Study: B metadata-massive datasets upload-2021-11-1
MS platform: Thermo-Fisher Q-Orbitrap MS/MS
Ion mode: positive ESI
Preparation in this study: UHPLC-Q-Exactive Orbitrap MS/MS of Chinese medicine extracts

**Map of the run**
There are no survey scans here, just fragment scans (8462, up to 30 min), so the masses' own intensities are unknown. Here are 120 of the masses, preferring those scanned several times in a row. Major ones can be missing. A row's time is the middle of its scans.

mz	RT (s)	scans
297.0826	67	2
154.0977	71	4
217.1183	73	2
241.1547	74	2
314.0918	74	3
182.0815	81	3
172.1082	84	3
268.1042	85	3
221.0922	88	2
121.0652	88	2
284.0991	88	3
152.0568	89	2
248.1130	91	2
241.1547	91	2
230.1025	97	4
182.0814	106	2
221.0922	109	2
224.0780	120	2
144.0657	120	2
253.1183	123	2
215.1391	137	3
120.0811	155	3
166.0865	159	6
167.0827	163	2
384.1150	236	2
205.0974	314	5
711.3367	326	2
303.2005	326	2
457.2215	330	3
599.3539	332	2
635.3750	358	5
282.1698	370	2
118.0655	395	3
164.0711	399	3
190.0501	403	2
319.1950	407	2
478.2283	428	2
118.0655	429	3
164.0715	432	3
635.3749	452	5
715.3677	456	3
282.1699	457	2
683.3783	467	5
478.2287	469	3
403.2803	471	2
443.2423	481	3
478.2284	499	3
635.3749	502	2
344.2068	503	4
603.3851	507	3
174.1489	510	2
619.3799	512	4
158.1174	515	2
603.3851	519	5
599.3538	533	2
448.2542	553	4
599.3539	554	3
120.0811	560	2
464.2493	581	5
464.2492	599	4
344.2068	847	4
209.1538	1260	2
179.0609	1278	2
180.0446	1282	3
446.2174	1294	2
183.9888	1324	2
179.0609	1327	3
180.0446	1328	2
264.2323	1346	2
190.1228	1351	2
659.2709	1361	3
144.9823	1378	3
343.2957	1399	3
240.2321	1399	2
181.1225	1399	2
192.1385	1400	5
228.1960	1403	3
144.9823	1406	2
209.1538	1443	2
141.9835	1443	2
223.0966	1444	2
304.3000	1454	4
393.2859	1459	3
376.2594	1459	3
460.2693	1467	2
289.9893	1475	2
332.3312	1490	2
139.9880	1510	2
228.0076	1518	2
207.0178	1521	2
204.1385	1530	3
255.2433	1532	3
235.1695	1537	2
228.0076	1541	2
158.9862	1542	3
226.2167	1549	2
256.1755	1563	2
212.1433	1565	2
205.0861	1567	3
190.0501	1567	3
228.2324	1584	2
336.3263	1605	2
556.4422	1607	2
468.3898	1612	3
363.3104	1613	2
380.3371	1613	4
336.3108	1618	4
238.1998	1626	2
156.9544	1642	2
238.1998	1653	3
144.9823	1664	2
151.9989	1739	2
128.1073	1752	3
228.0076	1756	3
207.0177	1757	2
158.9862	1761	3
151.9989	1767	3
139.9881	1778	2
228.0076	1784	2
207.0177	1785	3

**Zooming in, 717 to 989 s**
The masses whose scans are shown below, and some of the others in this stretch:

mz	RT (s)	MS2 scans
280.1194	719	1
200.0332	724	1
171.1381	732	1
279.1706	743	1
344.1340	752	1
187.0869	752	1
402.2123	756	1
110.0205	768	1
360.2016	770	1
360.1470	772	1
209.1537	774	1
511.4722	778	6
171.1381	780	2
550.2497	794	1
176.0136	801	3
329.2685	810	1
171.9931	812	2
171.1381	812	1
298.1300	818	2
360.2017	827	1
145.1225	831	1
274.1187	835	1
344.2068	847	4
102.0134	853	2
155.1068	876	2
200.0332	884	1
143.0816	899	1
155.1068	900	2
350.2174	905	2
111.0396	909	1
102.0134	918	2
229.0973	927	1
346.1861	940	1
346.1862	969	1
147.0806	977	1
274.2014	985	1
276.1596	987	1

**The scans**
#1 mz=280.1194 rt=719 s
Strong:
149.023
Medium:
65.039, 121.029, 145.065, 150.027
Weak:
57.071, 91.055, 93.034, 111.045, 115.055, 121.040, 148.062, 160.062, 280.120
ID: Fragments with one fitting formula: 160.062 C7H6N5+, 149.023 C8H5O3+, 145.065 C10H9O+, 121.040 C6H5N2O+, 115.055 C9H7+, 93.034 C6H5O+, 91.055 C7H7+. Possible markers: 149.023 (phthalate).

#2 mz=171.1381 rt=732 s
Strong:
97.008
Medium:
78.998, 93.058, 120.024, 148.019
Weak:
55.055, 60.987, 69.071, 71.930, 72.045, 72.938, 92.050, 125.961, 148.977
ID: Likely formula C10H18O2 ([M+H]+, ion C10H19O2+). Much of the strong signal is not assigned to this ion.

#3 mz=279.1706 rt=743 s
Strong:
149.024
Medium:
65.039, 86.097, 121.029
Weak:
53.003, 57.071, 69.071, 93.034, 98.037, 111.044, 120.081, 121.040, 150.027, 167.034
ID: Likely formula C15H22N2O3 ([M+H]+, ion C15H23N2O3+). Likely class: Carboxylic acids and derivatives.
Possible structures for C15H22N2O3 [M+H]+ (probability): H-Leu-Phe-OH, CC(C)CC(N)C(=O)NC(Cc1ccccc1)C(=O)O 0.05; H-Phe-Leu-OH, CC(C)CC(NC(=O)C(N)Cc1ccccc1)C(=O)O 0.05; other 0.90
Assigned peaks: 149.024 C8H5O3+; 121.040 C6H5N2O+; 121.029 C7H5O2+; 111.044 C6H7O2+; 93.034 C6H5O+; 86.097 C5H12N+; 69.071 C5H9+; 65.039 C5H5+; 57.071 C4H9+

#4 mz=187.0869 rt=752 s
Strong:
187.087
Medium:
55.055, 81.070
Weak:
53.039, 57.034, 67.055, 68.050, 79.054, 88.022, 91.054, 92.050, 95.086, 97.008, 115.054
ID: Likely formula C11H10N2O ([M+H]+, ion C11H11N2O+).
Possible structures (probability): Deoxyvasicinone, O=c1c2ccccc2nc2n1CCC2 as [M+H]+ 0.40; 4-hydroxyantipyrine, Cc1c(O)c(O)n(-c2ccccc2)[n+]1C as [M+H-H2O]+ 0.03; other 0.57
Assigned peaks: 187.087 precursor; 115.054 C9H7+ (C2H4N2O lost); 92.050 C6H6N+ (C5H5NO lost); 91.054 C7H7+ (C4H4N2O lost); 79.054 C6H7+; 68.050 C4H6N+; 67.055 C5H7+; 57.034 C3H5O+; 55.055 C4H7+; 53.039 C4H5+

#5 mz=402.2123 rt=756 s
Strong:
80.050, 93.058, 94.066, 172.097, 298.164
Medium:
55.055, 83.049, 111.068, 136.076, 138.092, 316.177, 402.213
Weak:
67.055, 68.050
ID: Likely formula C19H31NO8 ([M+H]+, ion C19H32NO8+).
Assigned peaks: 402.213 precursor; 316.177 C15H26NO6+ (C4H6O2 lost); 172.097 C8H14NO3+; 138.092 C8H12NO+; 136.076 C8H10NO+; 94.066 C6H8N+; 93.058 C6H7N+•; 83.049 C5H7O+; 80.050 C5H6N+; 68.050 C4H6N+; 67.055 C5H7+; 55.055 C4H7+

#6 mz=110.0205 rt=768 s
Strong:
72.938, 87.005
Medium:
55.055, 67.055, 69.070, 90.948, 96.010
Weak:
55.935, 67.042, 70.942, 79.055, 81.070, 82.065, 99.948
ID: No annotation.

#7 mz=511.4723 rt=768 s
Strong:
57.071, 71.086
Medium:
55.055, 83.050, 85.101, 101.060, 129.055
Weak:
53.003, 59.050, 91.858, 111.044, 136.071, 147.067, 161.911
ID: The ion is C32H63O4+. Likely class: Fatty Acyls.
Assigned peaks: 129.055 C6H9O3+; 101.060 C5H9O2+; 85.101 C6H13+; 83.050 C5H7O+; 71.086 C5H11+; 57.071 C4H9+; 55.055 C4H7+; 53.003 C3HO+

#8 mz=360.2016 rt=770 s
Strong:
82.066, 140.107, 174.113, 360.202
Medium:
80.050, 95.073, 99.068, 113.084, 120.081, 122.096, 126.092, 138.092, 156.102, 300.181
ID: Losses from the precursor: C2H4O2 to 300.181. Fragments with one fitting formula: 174.113 C8H16NO3+, 156.102 C8H14NO2+, 140.107 C8H14NO+, 138.092 C8H12NO+, 126.092 C7H12NO+, 122.096 C8H12N+, 120.081 C8H10N+, 80.050 C5H6N+.

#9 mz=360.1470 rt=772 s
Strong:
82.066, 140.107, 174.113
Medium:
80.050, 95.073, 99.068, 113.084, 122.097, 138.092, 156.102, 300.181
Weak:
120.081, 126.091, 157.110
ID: Formula candidates: C16H26NO6S+ 0.53. Under C16H26NO6S+: assigned product ions: 300.181 C15H26NO5+, 174.113 C8H16NO3+, 156.102 C8H14NO2+, 140.107 C8H14NO+, 138.092 C8H12NO+, 126.091 C7H12NO+, 122.097 C8H12N+, 120.081 C8H10N+, 82.066 C5H8N+, 80.050 C5H6N+.

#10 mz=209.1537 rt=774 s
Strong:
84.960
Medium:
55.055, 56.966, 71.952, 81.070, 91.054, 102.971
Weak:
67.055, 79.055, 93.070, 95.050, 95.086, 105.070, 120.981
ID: Ion formula probably C13H21O2+. Much of the strong signal is not assigned to this ion.

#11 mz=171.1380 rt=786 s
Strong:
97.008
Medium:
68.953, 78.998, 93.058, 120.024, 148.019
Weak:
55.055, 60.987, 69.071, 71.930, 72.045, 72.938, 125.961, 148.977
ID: Likely formula C10H18O2 ([M+H]+, ion C10H19O2+). Much of the strong signal is not assigned to this ion.

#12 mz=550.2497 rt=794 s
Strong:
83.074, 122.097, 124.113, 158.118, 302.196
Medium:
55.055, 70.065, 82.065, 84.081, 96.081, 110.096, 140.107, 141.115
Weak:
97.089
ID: Formula candidates: C24H40NO13+ 0.85. Under C24H40NO13+: peaks explained: 302.196 C15H28NO5+, 158.118 C8H16NO2+, 55.055 C4H7+.

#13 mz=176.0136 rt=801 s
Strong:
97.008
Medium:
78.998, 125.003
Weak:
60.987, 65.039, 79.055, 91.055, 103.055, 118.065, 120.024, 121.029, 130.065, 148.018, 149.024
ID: No annotation.

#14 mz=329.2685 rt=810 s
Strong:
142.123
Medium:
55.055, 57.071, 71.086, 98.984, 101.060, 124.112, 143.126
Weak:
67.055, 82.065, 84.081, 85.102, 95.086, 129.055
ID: Fragments with one fitting formula: 124.112 C8H14N+, 101.060 C5H9O2+, 95.086 C7H11+, 71.086 C5H11+, 55.055 C4H7+.

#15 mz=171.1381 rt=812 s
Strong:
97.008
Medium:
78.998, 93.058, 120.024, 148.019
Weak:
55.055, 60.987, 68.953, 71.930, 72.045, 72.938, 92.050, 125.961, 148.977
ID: Likely formula C10H18O2 ([M+H]+, ion C10H19O2+). Much of the strong signal is not assigned to this ion.

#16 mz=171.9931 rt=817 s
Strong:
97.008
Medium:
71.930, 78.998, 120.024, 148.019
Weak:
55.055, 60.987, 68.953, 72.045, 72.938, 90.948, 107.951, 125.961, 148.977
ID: No annotation.

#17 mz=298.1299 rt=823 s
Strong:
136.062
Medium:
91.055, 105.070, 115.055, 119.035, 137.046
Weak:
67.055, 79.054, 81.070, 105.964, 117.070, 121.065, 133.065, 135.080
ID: Formula candidates: C15H16N5O2+ 0.64. If right, neutral C15H15N5O2, [M+H]+. Under C15H16N5O2+: fragment formulas: 137.046 C5H5N4O+, 136.062 C5H6N5+, 121.065 C8H9O+, 119.035 C5H3N4+, 117.070 C9H9+, 115.055 C9H7+, 105.070 C8H9+, 91.055 C7H7+, 79.054 C6H7+.

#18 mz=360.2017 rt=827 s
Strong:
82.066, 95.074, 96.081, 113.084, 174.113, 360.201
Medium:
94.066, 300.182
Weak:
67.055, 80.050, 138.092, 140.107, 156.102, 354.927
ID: Losses from the precursor: C2H4O2 to 300.182. Formula candidates: C17H30NO7+ 0.79. Under C17H30NO7+: assigned product ions: 300.182 C15H26NO5+, 174.113 C8H16NO3+, 156.102 C8H14NO2+, 67.055 C5H7+.

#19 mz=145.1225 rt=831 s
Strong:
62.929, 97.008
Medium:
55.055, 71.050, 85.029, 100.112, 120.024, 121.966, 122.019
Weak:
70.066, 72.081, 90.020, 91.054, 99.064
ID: Likely formula C8H16O2 ([M+H]+, ion C8H17O2+). Much of the strong signal is not assigned to this ion.

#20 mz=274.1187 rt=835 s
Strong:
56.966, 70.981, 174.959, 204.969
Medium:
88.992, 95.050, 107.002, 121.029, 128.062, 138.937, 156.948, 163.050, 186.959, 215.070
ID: Losses from the precursor: C6H10O4 to 128.062. Fragments with one fitting formula: 95.050 C6H7O+.

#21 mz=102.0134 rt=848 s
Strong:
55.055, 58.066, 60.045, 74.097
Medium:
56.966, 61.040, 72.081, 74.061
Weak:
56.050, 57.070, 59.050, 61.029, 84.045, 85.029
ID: Unknown.

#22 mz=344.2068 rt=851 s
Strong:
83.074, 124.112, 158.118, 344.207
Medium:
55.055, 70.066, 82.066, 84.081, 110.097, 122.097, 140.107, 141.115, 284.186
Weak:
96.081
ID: Likely formula C17H29NO6 ([M+H]+, ion C17H30NO6+). Likely class: Pyrrolizidines.
Assigned peaks: 344.207 precursor; 284.186 C15H26NO4+ (C2H4O2 lost); 158.118 C8H16NO2+; 140.107 C8H14NO+; 124.112 C8H14N+; 122.097 C8H12N+; 110.097 C7H12N+; 96.081 C6H10N+; 84.081 C5H10N+; 82.066 C5H8N+; 70.066 C4H8N+; 55.055 C4H7+

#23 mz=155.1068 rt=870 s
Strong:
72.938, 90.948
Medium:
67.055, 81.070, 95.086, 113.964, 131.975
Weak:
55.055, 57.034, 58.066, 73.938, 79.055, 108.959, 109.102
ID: Likely formula C9H14O2 ([M+H]+, ion C9H15O2+). Much of the strong signal is not assigned to this ion.

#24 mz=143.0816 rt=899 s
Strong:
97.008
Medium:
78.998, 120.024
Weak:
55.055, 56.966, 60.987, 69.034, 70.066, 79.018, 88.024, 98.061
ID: Ion formula probably C6H11N2O2+. Much of the strong signal is not assigned to this ion.

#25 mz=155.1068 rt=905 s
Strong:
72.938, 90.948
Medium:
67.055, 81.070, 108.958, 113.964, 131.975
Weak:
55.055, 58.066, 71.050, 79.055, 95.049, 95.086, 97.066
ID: Likely formula C9H14O2 ([M+H]+, ion C9H15O2+). Much of the strong signal is not assigned to this ion.

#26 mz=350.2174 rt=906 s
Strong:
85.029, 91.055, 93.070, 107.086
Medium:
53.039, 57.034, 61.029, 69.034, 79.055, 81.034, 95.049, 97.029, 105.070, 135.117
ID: Likely formula C16H28O7 ([M+NH4]+, ion C16H32NO7+). Likely class: Prenol lipids.
Assigned peaks: 135.117 C10H15+; 107.086 C8H11+; 105.070 C8H9+; 97.029 C5H5O2+; 95.049 C6H7O+; 93.070 C7H9+; 91.055 C7H7+; 85.029 C4H5O2+; 81.034 C5H5O+; 79.055 C6H7+; 69.034 C4H5O+; 61.029 C2H5O2+; 57.034 C3H5O+; 53.039 C4H5+

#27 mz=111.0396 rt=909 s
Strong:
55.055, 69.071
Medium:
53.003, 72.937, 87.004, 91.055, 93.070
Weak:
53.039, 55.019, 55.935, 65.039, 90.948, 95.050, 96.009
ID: No annotation.

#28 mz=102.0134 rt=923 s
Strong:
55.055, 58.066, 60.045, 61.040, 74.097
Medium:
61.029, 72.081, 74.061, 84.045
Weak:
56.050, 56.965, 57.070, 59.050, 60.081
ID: No annotation.

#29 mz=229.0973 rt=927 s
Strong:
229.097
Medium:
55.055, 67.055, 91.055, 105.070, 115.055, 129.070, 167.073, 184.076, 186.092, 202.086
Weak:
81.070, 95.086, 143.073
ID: Possibly a dimer of the ion at 115.055. Losses from the precursor: HCN to 202.086, HNCO to 186.092, CH3NO to 184.076. Fragments with one fitting formula: 129.070 C10H9+, 115.055 C9H7+, 105.070 C8H9+, 95.086 C7H11+, 91.055 C7H7+, 81.070 C6H9+, 67.055 C5H7+, 55.055 C4H7+. Possible markers: 91.055 (benzyl or tropylium).

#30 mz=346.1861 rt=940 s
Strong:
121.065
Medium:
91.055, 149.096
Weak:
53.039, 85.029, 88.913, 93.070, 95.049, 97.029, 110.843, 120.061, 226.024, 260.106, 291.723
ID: Likely formula C16H24O7 ([M+NH4]+, ion C16H28NO7+).
Assigned peaks: 149.096 C10H13O+; 121.065 C8H9O+; 95.049 C6H7O+; 93.070 C7H9+; 91.055 C7H7+; 53.039 C4H5+

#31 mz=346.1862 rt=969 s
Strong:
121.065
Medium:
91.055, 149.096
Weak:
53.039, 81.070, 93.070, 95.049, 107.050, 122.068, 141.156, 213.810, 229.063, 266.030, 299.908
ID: Likely formula C16H24O7 ([M+NH4]+, ion C16H28NO7+).
Assigned peaks: 149.096 C10H13O+; 121.065 C8H9O+; 95.049 C6H7O+; 93.070 C7H9+; 91.055 C7H7+

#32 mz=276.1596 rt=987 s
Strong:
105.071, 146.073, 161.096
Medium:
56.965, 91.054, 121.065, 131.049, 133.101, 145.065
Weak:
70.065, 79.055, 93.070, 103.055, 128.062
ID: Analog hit: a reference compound | CCC(=O)NC1CCc2cccc(OC)c2C1 | [M+H]+ | delta +42.0106 | +C2H2O. Likely C16H21NO3, observed as [M+H]+. The link is tentative.
Assigned peaks: 161.096 C11H13O+; 146.073 C10H10O+•; 145.065 C10H9O+; 131.049 C9H7O+; 121.065 C8H9O+; 105.071 C8H9+; 103.055 C8H7+; 91.054 C7H7+; 79.055 C6H7+

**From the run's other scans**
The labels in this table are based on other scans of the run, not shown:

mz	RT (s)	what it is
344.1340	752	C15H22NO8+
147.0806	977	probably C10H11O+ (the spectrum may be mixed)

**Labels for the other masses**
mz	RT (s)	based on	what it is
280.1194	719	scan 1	unassigned
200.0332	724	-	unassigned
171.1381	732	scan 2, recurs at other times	probably C10H18O2 [M+H]+ (the spectrum may be mixed) (perhaps background, or a peak's tail)
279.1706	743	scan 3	probably C15H22N2O3 [M+H]+
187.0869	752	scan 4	probably C11H10N2O [M+H]+
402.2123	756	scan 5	probably C19H31NO8 [M+H]+
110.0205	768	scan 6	unassigned
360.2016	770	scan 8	unassigned
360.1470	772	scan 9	unassigned
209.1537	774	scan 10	tentatively C13H21O2+ (the spectrum may be mixed)
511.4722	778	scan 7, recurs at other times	C32H63O4+ (perhaps background, or a peak's tail)
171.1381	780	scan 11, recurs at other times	probably C10H18O2 [M+H]+ (the spectrum may be mixed) (perhaps background, or a peak's tail)
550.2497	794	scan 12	unassigned
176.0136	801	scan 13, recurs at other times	unassigned (perhaps background, or a peak's tail)
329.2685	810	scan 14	unassigned
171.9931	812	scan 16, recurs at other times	unassigned (perhaps background, or a peak's tail)
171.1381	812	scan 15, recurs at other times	probably C10H18O2 [M+H]+ (the spectrum may be mixed) (perhaps background, or a peak's tail)
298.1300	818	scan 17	unassigned
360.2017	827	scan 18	unassigned
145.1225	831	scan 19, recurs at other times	probably C8H16O2 [M+H]+ (the spectrum may be mixed) (perhaps background, or a peak's tail)
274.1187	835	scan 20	unassigned
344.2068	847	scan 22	probably C17H29NO6 [M+H]+
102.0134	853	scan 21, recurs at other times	unassigned (perhaps background, or a peak's tail)
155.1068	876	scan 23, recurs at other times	probably C9H14O2 [M+H]+ (the spectrum may be mixed) (perhaps background, or a peak's tail)
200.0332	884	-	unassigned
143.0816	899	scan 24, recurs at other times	tentatively C6H11N2O2+ (the spectrum may be mixed) (perhaps background, or a peak's tail)
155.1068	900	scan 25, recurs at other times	probably C9H14O2 [M+H]+ (the spectrum may be mixed) (perhaps background, or a peak's tail)
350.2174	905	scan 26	probably C16H28O7 [M+NH4]+
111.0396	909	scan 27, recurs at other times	unassigned (perhaps background, or a peak's tail)
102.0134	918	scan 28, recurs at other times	unassigned (perhaps background, or a peak's tail)
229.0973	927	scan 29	unassigned
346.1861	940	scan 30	probably C16H24O7 [M+NH4]+
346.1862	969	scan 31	probably C16H24O7 [M+NH4]+
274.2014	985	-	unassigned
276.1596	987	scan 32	probably C16H21NO3 [M+H]+